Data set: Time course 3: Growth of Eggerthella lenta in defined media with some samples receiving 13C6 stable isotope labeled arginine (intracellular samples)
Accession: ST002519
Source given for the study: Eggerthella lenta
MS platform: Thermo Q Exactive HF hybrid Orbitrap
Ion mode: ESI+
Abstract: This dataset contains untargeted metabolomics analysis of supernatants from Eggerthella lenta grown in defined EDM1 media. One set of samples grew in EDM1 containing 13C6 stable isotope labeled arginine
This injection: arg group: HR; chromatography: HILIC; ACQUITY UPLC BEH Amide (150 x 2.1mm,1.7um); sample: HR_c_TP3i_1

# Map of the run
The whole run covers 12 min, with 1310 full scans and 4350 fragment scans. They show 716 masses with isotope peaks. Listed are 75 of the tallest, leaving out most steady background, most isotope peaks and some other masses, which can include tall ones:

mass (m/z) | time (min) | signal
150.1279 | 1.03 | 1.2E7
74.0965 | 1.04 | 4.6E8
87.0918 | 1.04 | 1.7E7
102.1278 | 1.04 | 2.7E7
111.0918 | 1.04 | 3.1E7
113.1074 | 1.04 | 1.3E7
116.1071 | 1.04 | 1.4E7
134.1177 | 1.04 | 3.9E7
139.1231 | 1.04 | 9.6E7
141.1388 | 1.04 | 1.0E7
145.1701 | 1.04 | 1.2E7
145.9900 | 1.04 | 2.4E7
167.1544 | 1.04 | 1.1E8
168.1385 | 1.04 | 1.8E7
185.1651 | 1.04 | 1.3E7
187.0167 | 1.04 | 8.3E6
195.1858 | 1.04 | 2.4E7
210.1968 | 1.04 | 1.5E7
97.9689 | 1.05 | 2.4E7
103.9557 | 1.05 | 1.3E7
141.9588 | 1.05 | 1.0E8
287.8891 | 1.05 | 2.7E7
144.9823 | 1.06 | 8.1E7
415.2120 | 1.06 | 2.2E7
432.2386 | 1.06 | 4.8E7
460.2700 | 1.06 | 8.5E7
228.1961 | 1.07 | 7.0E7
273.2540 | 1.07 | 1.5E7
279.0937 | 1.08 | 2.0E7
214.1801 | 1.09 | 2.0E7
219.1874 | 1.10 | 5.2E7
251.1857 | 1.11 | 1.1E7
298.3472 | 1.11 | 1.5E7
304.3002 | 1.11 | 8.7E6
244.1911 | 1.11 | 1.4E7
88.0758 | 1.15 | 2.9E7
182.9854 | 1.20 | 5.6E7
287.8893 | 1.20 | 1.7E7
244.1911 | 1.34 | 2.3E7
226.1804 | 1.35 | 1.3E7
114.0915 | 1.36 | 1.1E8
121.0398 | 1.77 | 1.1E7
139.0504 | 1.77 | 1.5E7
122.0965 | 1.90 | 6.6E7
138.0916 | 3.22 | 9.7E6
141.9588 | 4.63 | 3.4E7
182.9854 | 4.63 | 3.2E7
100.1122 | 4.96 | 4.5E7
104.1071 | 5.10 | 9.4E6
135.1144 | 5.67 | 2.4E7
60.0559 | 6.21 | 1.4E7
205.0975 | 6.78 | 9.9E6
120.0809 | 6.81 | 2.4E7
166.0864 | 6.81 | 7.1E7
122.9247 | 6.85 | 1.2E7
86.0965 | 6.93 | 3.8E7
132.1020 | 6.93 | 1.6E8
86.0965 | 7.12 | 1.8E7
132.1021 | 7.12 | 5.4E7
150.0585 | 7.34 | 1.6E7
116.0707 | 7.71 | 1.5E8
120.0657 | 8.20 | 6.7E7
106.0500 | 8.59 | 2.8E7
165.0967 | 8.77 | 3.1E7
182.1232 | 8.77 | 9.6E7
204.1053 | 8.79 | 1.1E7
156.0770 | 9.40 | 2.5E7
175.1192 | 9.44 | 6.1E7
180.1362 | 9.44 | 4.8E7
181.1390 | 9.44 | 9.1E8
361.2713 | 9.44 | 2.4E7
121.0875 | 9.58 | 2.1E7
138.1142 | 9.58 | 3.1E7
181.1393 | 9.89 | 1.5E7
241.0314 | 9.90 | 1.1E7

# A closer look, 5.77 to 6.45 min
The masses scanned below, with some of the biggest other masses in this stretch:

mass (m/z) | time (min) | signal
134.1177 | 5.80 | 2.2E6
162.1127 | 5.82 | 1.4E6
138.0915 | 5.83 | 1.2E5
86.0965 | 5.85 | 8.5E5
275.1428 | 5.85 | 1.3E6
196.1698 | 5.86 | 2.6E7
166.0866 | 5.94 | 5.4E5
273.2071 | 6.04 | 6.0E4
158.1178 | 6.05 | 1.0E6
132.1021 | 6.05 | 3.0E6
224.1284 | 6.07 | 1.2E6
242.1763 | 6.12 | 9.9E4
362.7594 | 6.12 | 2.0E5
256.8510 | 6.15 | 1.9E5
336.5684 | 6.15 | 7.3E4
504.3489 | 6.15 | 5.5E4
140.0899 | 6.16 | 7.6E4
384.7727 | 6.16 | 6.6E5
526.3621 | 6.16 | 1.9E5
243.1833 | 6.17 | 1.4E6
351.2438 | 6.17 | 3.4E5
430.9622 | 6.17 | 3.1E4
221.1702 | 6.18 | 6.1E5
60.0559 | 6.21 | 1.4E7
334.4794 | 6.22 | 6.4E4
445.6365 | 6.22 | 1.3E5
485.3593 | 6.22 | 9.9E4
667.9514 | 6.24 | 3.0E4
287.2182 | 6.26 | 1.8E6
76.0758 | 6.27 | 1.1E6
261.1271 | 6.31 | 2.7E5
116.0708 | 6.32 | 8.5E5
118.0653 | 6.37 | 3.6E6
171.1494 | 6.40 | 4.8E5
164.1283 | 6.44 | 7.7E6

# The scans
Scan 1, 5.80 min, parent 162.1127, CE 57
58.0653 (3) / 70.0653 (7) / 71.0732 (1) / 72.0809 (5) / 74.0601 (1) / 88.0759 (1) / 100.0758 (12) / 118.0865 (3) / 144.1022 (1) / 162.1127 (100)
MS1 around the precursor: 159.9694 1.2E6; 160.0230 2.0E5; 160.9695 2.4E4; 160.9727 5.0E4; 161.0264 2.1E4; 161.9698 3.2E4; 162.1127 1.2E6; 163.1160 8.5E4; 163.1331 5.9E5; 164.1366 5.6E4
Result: Ion formula C7H16NO3+; adduct and structure open. Estimated probability 0.99.
Assigned peaks:
  162.1127 precursor
  144.1022 C7H14NO2+ (H2O lost)
  118.0865 C5H12NO2+ (C2H4O lost)
  100.0758 C5H10NO+ (C2H6O2 lost)
  88.0759 C4H10NO+ (C3H6O2 lost)
  74.0601 C3H8NO+ (C4H8O2 lost)
  72.0809 C4H10N+ (C3H6O3 lost)
  70.0653 C4H8N+ (C3H8O3 lost)
  58.0653 C3H8N+ (C4H8O3 lost)

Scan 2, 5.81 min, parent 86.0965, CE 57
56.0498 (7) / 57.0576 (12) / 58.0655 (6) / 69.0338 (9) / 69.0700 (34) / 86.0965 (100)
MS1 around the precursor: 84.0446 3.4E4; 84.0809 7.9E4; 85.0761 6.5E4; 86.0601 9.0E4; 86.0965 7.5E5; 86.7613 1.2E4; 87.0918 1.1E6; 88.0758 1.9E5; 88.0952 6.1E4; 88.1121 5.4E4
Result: Ion formula C5H12N+; adduct and structure open. Estimated probability 1.00.
Assigned peaks:
  86.0965 precursor
  69.0700 C5H9+ (NH3 lost)
  58.0655 C3H8N+ (C2H4 lost)
  56.0498 C3H6N+ (C2H6 lost)

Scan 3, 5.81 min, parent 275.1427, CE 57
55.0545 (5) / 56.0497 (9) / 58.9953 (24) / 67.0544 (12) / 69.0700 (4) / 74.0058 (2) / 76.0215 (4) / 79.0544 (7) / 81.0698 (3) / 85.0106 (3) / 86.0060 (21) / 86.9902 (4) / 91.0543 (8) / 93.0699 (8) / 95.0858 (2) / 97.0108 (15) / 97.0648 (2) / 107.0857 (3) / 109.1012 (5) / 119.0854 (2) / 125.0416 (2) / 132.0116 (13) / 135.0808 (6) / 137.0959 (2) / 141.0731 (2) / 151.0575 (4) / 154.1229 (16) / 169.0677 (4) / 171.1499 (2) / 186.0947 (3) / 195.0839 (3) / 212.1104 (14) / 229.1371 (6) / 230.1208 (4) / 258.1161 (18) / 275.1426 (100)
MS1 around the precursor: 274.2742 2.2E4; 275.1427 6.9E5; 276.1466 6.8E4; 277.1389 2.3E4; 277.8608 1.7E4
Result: C12H23N2O3S+; most likely C12H22N2O3S as [M+H]+. No structure assigned. Estimated probability 0.78.
Candidates for C12H22N2O3S [M+H]+, with the chance of each:
  NC(=O)CCCCCCCC1NC(C(=O)O)CS1 (in silico): 13%
  something else: 87%
Assigned peaks:
  275.1426 precursor
  258.1161 C12H20NO3S+ (NH3 lost)
  230.1208 C11H20NO2S+ (CH3NO lost)
  229.1371 C11H21N2OS+ (CH2O2 lost)
  212.1104 C11H18NOS+ (CH5NO2 lost)
  195.0839 C11H15OS+
  186.0947 C9H16NOS+ (C3H7NO2 lost)
  171.1499 C9H19N2O+ (C3H4O2S lost)
  169.0677 C9H13OS+ (C3H10N2O2 lost)
  154.1229 C9H16NO+ (C3H7NO2S lost)
  151.0575 C9H11S+
  141.0731 C8H13S+ (C4H10N2O3 lost)
  137.0959 C9H13O+ (C3H10N2O2S lost)
  135.0808 C9H11O+
  132.0116 C4H6NO2S+ (C8H17NO lost)
  125.0416 C7H9S+ (C5H14N2O3 lost)
  119.0854 C9H11+
  109.1012 C8H13+ (C4H10N2O3S lost)
  107.0857 C8H11+ (C4H12N2O3S lost)
  97.0648 C6H9O+ (C6H14N2O2S lost)
  97.0108 C5H5S+ (C7H18N2O3 lost)
  95.0858 C7H11+ (C5H12N2O3S lost)
  93.0699 C7H9+ (C5H14N2O3S lost)
  91.0543 C7H7+
  86.9902 C3H3OS+ (C9H20N2O2 lost)
  86.0060 C3H4NS+ (C9H19NO3 lost)
  85.0106 C4H5S+ (C8H18N2O3 lost)
  81.0698 C6H9+ (C6H14N2O3S lost)
  79.0544 C6H7+ (C6H16N2O3S lost)
  76.0215 C2H6NS+ (C10H17NO3 lost)
  74.0058 C2H4NS+
  69.0700 C5H9+
  67.0544 C5H7+
  58.9953 C2H3S+
  56.0497 C3H6N+
  55.0545 C4H7+

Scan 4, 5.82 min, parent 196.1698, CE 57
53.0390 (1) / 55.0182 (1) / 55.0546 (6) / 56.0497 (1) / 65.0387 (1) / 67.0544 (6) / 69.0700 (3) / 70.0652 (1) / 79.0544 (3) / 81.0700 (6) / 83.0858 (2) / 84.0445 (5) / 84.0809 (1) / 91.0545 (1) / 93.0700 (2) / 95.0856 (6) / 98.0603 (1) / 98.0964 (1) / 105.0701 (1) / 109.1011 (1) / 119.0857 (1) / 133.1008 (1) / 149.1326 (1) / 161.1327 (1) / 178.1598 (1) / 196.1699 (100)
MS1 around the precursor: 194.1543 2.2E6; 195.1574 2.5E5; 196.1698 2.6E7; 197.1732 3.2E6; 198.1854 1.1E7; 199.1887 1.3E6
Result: C12H22NO+; most likely C12H21NO as [M+H]+. No structure assigned. Estimated probability 0.74.
Candidates for C12H21NO [M+H]+, with the chance of each:
  5-[(E)-oct-1-enyl]pyrrolidin-2-one, CCCCCCC=CC1CCC(=O)N1: 16%
  something else: 84%
Assigned peaks:
  196.1699 precursor
  178.1598 C12H20N+ (H2O lost)
  161.1327 C12H17+ (H2O + NH3 lost)
  149.1326 C11H17+ (CH5NO lost)
  133.1008 C10H13+
  119.0857 C9H11+
  109.1011 C8H13+ (C4H9NO lost)
  105.0701 C8H9+
  98.0964 C6H12N+ (C6H10O lost)
  98.0603 C5H8NO+ (C7H14 lost)
  95.0856 C7H11+ (C5H11NO lost)
  93.0700 C7H9+ (C5H13NO lost)
  91.0545 C7H7+
  84.0809 C5H10N+ (C7H12O lost)
  84.0445 C4H6NO+ (C8H16 lost)
  83.0858 C6H11+ (C6H11NO lost)
  81.0700 C6H9+ (C6H13NO lost)
  79.0544 C6H7+ (C6H15NO lost)
  70.0652 C4H8N+ (C8H14O lost)
  69.0700 C5H9+ (C7H13NO lost)
  67.0544 C5H7+ (C7H15NO lost)
  65.0387 C5H5+ (C7H17NO lost)
  56.0497 C3H6N+ (C9H16O lost)
  55.0546 C4H7+ (C8H15NO lost)
  55.0182 C3H3O+ (C9H19N lost)
  53.0390 C4H5+ (C8H17NO lost)

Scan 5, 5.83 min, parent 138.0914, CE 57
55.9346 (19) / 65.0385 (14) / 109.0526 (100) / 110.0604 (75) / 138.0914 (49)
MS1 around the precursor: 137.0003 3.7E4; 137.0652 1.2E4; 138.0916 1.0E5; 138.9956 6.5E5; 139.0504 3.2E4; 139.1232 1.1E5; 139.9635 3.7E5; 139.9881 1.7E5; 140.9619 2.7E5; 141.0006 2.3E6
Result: C8H12NO+; most likely C8H11NO as [M+H]+. No structure assigned. Estimated probability 1.00.
Assigned peaks:
  138.0914 precursor
  110.0604 C6H8NO+ (C2H4 lost)
  109.0526 C6H7NO+•
  65.0385 C5H5+ (C3H7NO lost)

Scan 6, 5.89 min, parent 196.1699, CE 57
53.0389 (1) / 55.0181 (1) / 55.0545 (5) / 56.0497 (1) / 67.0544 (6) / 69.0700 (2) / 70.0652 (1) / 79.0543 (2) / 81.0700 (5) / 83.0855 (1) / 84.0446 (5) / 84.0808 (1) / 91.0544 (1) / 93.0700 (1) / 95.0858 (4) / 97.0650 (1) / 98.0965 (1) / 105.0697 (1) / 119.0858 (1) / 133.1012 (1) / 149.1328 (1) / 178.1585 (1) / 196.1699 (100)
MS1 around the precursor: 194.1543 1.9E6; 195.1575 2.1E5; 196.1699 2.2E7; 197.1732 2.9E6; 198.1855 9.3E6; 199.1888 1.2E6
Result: C12H22NO+; most likely C12H21NO as [M+H]+. No structure assigned. Estimated probability 0.74.
Candidates for C12H21NO [M+H]+, with the chance of each:
  5-[(E)-oct-1-enyl]pyrrolidin-2-one, CCCCCCC=CC1CCC(=O)N1: 16%
  something else: 84%
Assigned peaks:
  196.1699 precursor
  178.1585 C12H20N+ (H2O lost)
  149.1328 C11H17+ (CH5NO lost)
  133.1012 C10H13+
  119.0858 C9H11+
  105.0697 C8H9+
  98.0965 C6H12N+ (C6H10O lost)
  97.0650 C6H9O+ (C6H13N lost)
  95.0858 C7H11+ (C5H11NO lost)
  93.0700 C7H9+ (C5H13NO lost)
  91.0544 C7H7+
  84.0808 C5H10N+ (C7H12O lost)
  84.0446 C4H6NO+ (C8H16 lost)
  83.0855 C6H11+ (C6H11NO lost)
  81.0700 C6H9+ (C6H13NO lost)
  79.0543 C6H7+ (C6H15NO lost)
  70.0652 C4H8N+ (C8H14O lost)
  69.0700 C5H9+ (C7H13NO lost)
  67.0544 C5H7+ (C7H15NO lost)
  56.0497 C3H6N+ (C9H16O lost)
  55.0545 C4H7+ (C8H15NO lost)
  55.0181 C3H3O+ (C9H19N lost)
  53.0389 C4H5+ (C8H17NO lost)

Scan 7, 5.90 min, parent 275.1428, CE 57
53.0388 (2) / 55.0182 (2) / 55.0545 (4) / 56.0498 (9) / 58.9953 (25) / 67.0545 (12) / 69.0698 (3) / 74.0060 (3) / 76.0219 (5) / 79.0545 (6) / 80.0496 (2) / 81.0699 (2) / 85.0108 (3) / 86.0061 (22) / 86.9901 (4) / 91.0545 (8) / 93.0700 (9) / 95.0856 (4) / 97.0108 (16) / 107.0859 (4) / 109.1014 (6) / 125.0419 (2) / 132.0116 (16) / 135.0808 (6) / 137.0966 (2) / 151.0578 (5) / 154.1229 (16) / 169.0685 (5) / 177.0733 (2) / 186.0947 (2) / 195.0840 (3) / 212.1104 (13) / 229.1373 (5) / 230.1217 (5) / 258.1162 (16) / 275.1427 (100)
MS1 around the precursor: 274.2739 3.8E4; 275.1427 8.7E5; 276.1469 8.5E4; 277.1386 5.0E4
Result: C12H23N2O3S+; most likely C12H22N2O3S as [M+H]+. No structure assigned. Estimated probability 0.78. Likely class: Carboxylic acids and derivatives.
Candidates for C12H22N2O3S [M+H]+, with the chance of each:
  NC(=O)CCCCCCCC1NC(C(=O)O)CS1 (in silico): 13%
  something else: 87%
Assigned peaks:
  275.1427 precursor
  258.1162 C12H20NO3S+ (NH3 lost)
  230.1217 C11H20NO2S+ (CH3NO lost)
  229.1373 C11H21N2OS+ (CH2O2 lost)
  212.1104 C11H18NOS+ (CH5NO2 lost)
  195.0840 C11H15OS+
  186.0947 C9H16NOS+ (C3H7NO2 lost)
  177.0733 C11H13S+
  169.0685 C9H13OS+ (C3H10N2O2 lost)
  154.1229 C9H16NO+ (C3H7NO2S lost)
  151.0578 C9H11S+
  137.0966 C9H13O+ (C3H10N2O2S lost)
  135.0808 C9H11O+
  132.0116 C4H6NO2S+ (C8H17NO lost)
  125.0419 C7H9S+ (C5H14N2O3 lost)
  109.1014 C8H13+ (C4H10N2O3S lost)
  107.0859 C8H11+ (C4H12N2O3S lost)
  97.0108 C5H5S+ (C7H18N2O3 lost)
  95.0856 C7H11+ (C5H12N2O3S lost)
  93.0700 C7H9+ (C5H14N2O3S lost)
  91.0545 C7H7+
  86.9901 C3H3OS+ (C9H20N2O2 lost)
  86.0061 C3H4NS+ (C9H19NO3 lost)
  85.0108 C4H5S+ (C8H18N2O3 lost)
  81.0699 C6H9+ (C6H14N2O3S lost)
  80.0496 C5H6N+ (C7H17NO3S lost)
  79.0545 C6H7+ (C6H16N2O3S lost)
  76.0219 C2H6NS+ (C10H17NO3 lost)
  74.0060 C2H4NS+
  69.0698 C5H9+
  67.0545 C5H7+
  58.9953 C2H3S+
  56.0498 C3H6N+
  55.0545 C4H7+
  55.0182 C3H3O+
  53.0388 C4H5+

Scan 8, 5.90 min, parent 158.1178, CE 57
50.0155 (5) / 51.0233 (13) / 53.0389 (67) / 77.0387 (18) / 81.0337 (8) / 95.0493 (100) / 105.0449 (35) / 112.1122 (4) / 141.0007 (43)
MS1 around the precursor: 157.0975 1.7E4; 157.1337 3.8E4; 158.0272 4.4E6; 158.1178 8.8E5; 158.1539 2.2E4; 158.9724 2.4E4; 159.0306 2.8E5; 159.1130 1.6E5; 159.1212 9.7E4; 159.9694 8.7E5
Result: Ion formula C8H16NO2+; adduct and structure open. Estimated probability 0.98.
Assigned peaks:
  112.1122 C7H14N+ (CH2O2 lost)
  95.0493 C6H7O+
  81.0337 C5H5O+
  77.0387 C6H5+
  53.0389 C4H5+ (C4H11NO2 lost)
  51.0233 C4H3+

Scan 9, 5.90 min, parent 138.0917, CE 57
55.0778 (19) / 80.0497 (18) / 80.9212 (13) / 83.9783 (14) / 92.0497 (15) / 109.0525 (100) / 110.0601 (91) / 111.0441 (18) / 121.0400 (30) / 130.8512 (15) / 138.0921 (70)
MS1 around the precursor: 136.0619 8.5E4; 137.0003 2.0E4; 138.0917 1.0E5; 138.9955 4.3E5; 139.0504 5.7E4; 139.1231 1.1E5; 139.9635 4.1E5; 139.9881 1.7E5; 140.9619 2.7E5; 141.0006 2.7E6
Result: C8H12NO+; most likely C8H11NO as [M+H]+. No structure assigned. Estimated probability 0.95.
Assigned peaks:
  138.0921 precursor
  110.0601 C6H8NO+ (C2H4 lost)
  109.0525 C6H7NO+•
  92.0497 C6H6N+ (C2H6O lost)
  80.0497 C5H6N+ (C3H6O lost)

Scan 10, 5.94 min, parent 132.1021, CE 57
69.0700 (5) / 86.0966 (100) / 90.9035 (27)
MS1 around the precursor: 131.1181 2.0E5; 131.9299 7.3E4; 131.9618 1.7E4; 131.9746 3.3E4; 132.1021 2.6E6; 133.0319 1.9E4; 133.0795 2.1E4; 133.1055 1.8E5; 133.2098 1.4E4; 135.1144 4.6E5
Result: C6H14NO2+; most likely C6H13NO2 as [M+H]+. No structure assigned. Estimated probability 0.94.
Candidates for C6H13NO2 [M+H]+, with the chance of each:
  Leucine, CC(C)CC(N)C(=O)O: 27%
  Norleucine, CCCCC(N)C(=O)O: 5%
  something else: 68%
Assigned peaks:
  86.0966 C5H12N+ (CH2O2 lost)
  69.0700 C5H9+ (CH5NO2 lost)

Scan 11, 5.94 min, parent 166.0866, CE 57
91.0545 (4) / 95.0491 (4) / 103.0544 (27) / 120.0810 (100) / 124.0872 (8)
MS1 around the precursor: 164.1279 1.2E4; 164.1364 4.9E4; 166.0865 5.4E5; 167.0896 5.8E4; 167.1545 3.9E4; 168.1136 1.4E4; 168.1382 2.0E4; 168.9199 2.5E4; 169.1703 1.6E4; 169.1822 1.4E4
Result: Neutral formula C9H11NO2 ([M+H]+); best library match Phenylalanine, SMILES NC(Cc1ccccc1)C(=O)O. Regioisomers cannot be ruled out by MS2.
Assigned peaks:
  120.0810 C8H10N+ (CH2O2 lost)
  103.0544 C8H7+ (CH5NO2 lost)
  95.0491 C6H7O+ (C3H5NO lost)
  91.0545 C7H7+ (C2H5NO2 lost)

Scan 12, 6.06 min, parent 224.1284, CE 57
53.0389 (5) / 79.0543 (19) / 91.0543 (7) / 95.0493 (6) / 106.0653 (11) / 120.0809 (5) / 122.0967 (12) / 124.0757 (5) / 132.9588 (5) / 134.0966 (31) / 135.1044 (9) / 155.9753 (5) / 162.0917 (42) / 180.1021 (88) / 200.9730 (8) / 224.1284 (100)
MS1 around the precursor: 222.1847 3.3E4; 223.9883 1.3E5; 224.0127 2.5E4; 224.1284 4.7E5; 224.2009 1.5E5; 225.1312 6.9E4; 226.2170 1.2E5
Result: Ion formula C12H18NO3+; adduct and structure open. Estimated probability 0.99.
Assigned peaks:
  224.1284 precursor
  180.1021 C10H14NO2+ (C2H4O lost)
  162.0917 C10H12NO+ (C2H6O2 lost)
  135.1044 C9H13N+•
  134.0966 C9H12N+ (C3H6O3 lost)
  124.0757 C7H10NO+ (C5H8O2 lost)
  122.0967 C8H12N+ (C4H6O3 lost)
  120.0809 C8H10N+ (C4H8O3 lost)
  106.0653 C7H8N+ (C5H10O3 lost)
  95.0493 C6H7O+ (C6H11NO2 lost)
  91.0543 C7H7+ (C5H11NO3 lost)
  79.0543 C6H7+ (C6H11NO3 lost)
  53.0389 C4H5+ (C8H13NO3 lost)

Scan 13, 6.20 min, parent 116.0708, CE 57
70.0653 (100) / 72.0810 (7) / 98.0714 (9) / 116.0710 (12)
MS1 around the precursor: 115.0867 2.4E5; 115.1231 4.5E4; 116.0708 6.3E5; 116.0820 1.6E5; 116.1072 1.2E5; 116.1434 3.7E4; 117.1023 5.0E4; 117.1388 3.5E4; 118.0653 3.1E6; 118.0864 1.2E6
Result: Best structure, with high confidence: Proline, O=C(O)C1CCCN1 (C5H9NO2, [M+H]+). Estimated probability 0.92.
Candidates for C5H9NO2 [M+H]+, with the chance of each:
  Proline, O=C(O)C1CCCN1: 92%
  something else: 8%
Assigned peaks:
  116.0710 precursor
  72.0810 C4H10N+ (CO2 lost)
  70.0653 C4H8N+ pyrrolinium (proline/pyrrolidine immonium)

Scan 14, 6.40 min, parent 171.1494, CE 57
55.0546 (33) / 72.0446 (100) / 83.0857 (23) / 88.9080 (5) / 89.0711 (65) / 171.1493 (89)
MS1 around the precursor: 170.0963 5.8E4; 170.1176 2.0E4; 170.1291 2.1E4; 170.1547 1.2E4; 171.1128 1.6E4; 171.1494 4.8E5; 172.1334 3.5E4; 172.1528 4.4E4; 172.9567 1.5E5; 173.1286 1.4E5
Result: [M+H]+ of C9H18N2O; best candidate, uncertain: 3-Cyclohexyl-1,1-dimethylurea, CN(C)C(=O)NC1CCCCC1. Estimated probability 0.59.
Candidates for C9H18N2O [M+H]+, with the chance of each:
  3-Cyclohexyl-1,1-dimethylurea, CN(C)C(=O)NC1CCCCC1: 59%
  something else: 41%
Assigned peaks:
  171.1493 precursor
  89.0711 C3H9N2O+ (C6H10 lost)
  83.0857 C6H11+ (C3H8N2O lost)
  72.0446 C3H6NO+ (C6H13N lost)
  55.0546 C4H7+ (C5H12N2O lost)

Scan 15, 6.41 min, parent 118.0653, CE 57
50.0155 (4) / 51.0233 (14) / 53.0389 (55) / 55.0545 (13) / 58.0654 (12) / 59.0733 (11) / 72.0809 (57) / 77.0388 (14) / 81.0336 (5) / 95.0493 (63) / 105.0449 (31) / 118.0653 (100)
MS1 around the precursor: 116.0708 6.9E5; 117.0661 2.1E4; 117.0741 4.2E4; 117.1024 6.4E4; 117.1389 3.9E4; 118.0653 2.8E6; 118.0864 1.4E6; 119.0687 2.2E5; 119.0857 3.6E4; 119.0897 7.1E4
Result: Ion formula C8H8N+; adduct and structure open.

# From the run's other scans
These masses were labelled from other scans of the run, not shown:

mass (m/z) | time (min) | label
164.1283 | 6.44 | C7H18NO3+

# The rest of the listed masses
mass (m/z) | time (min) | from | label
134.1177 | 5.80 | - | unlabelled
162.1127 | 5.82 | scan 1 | C7H16NO3+
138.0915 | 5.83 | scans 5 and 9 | probably C8H11NO [M+H]+
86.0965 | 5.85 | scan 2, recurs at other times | C5H12N+ (perhaps background, or a peak's tail)
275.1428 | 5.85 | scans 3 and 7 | probably C12H22N2O3S [M+H]+
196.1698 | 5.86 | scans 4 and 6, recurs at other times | probably C12H21NO [M+H]+ (perhaps background, or a peak's tail)
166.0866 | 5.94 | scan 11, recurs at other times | putatively Phenylalanine, C9H11NO2 [M+H]+ (perhaps background, or a peak's tail)
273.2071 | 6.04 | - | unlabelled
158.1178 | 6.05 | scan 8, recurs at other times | C8H16NO2+ (perhaps background, or a peak's tail)
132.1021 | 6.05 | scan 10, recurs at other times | probably C6H13NO2 [M+H]+ (perhaps background, or a peak's tail)
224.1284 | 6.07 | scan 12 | C12H18NO3+
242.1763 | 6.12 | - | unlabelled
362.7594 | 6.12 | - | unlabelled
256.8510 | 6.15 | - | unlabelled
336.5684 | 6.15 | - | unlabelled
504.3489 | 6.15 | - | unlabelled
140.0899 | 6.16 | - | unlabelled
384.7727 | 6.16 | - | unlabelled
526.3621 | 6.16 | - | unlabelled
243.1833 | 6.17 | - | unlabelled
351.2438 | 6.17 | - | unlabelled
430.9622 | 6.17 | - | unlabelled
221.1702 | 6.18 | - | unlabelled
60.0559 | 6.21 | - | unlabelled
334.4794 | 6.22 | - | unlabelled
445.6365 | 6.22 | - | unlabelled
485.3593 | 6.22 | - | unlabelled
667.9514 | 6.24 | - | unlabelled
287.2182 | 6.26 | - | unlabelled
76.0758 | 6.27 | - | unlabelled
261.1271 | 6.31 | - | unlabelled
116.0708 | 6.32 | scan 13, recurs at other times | Proline, C5H9NO2 [M+H]+ (perhaps background, or a peak's tail)
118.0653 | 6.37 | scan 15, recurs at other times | probably C8H8N+ (perhaps background, or a peak's tail)
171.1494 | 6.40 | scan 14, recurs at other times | tentatively 3-Cyclohexyl-1,1-dimethylurea, C9H18N2O [M+H]+ (perhaps background, or a peak's tail)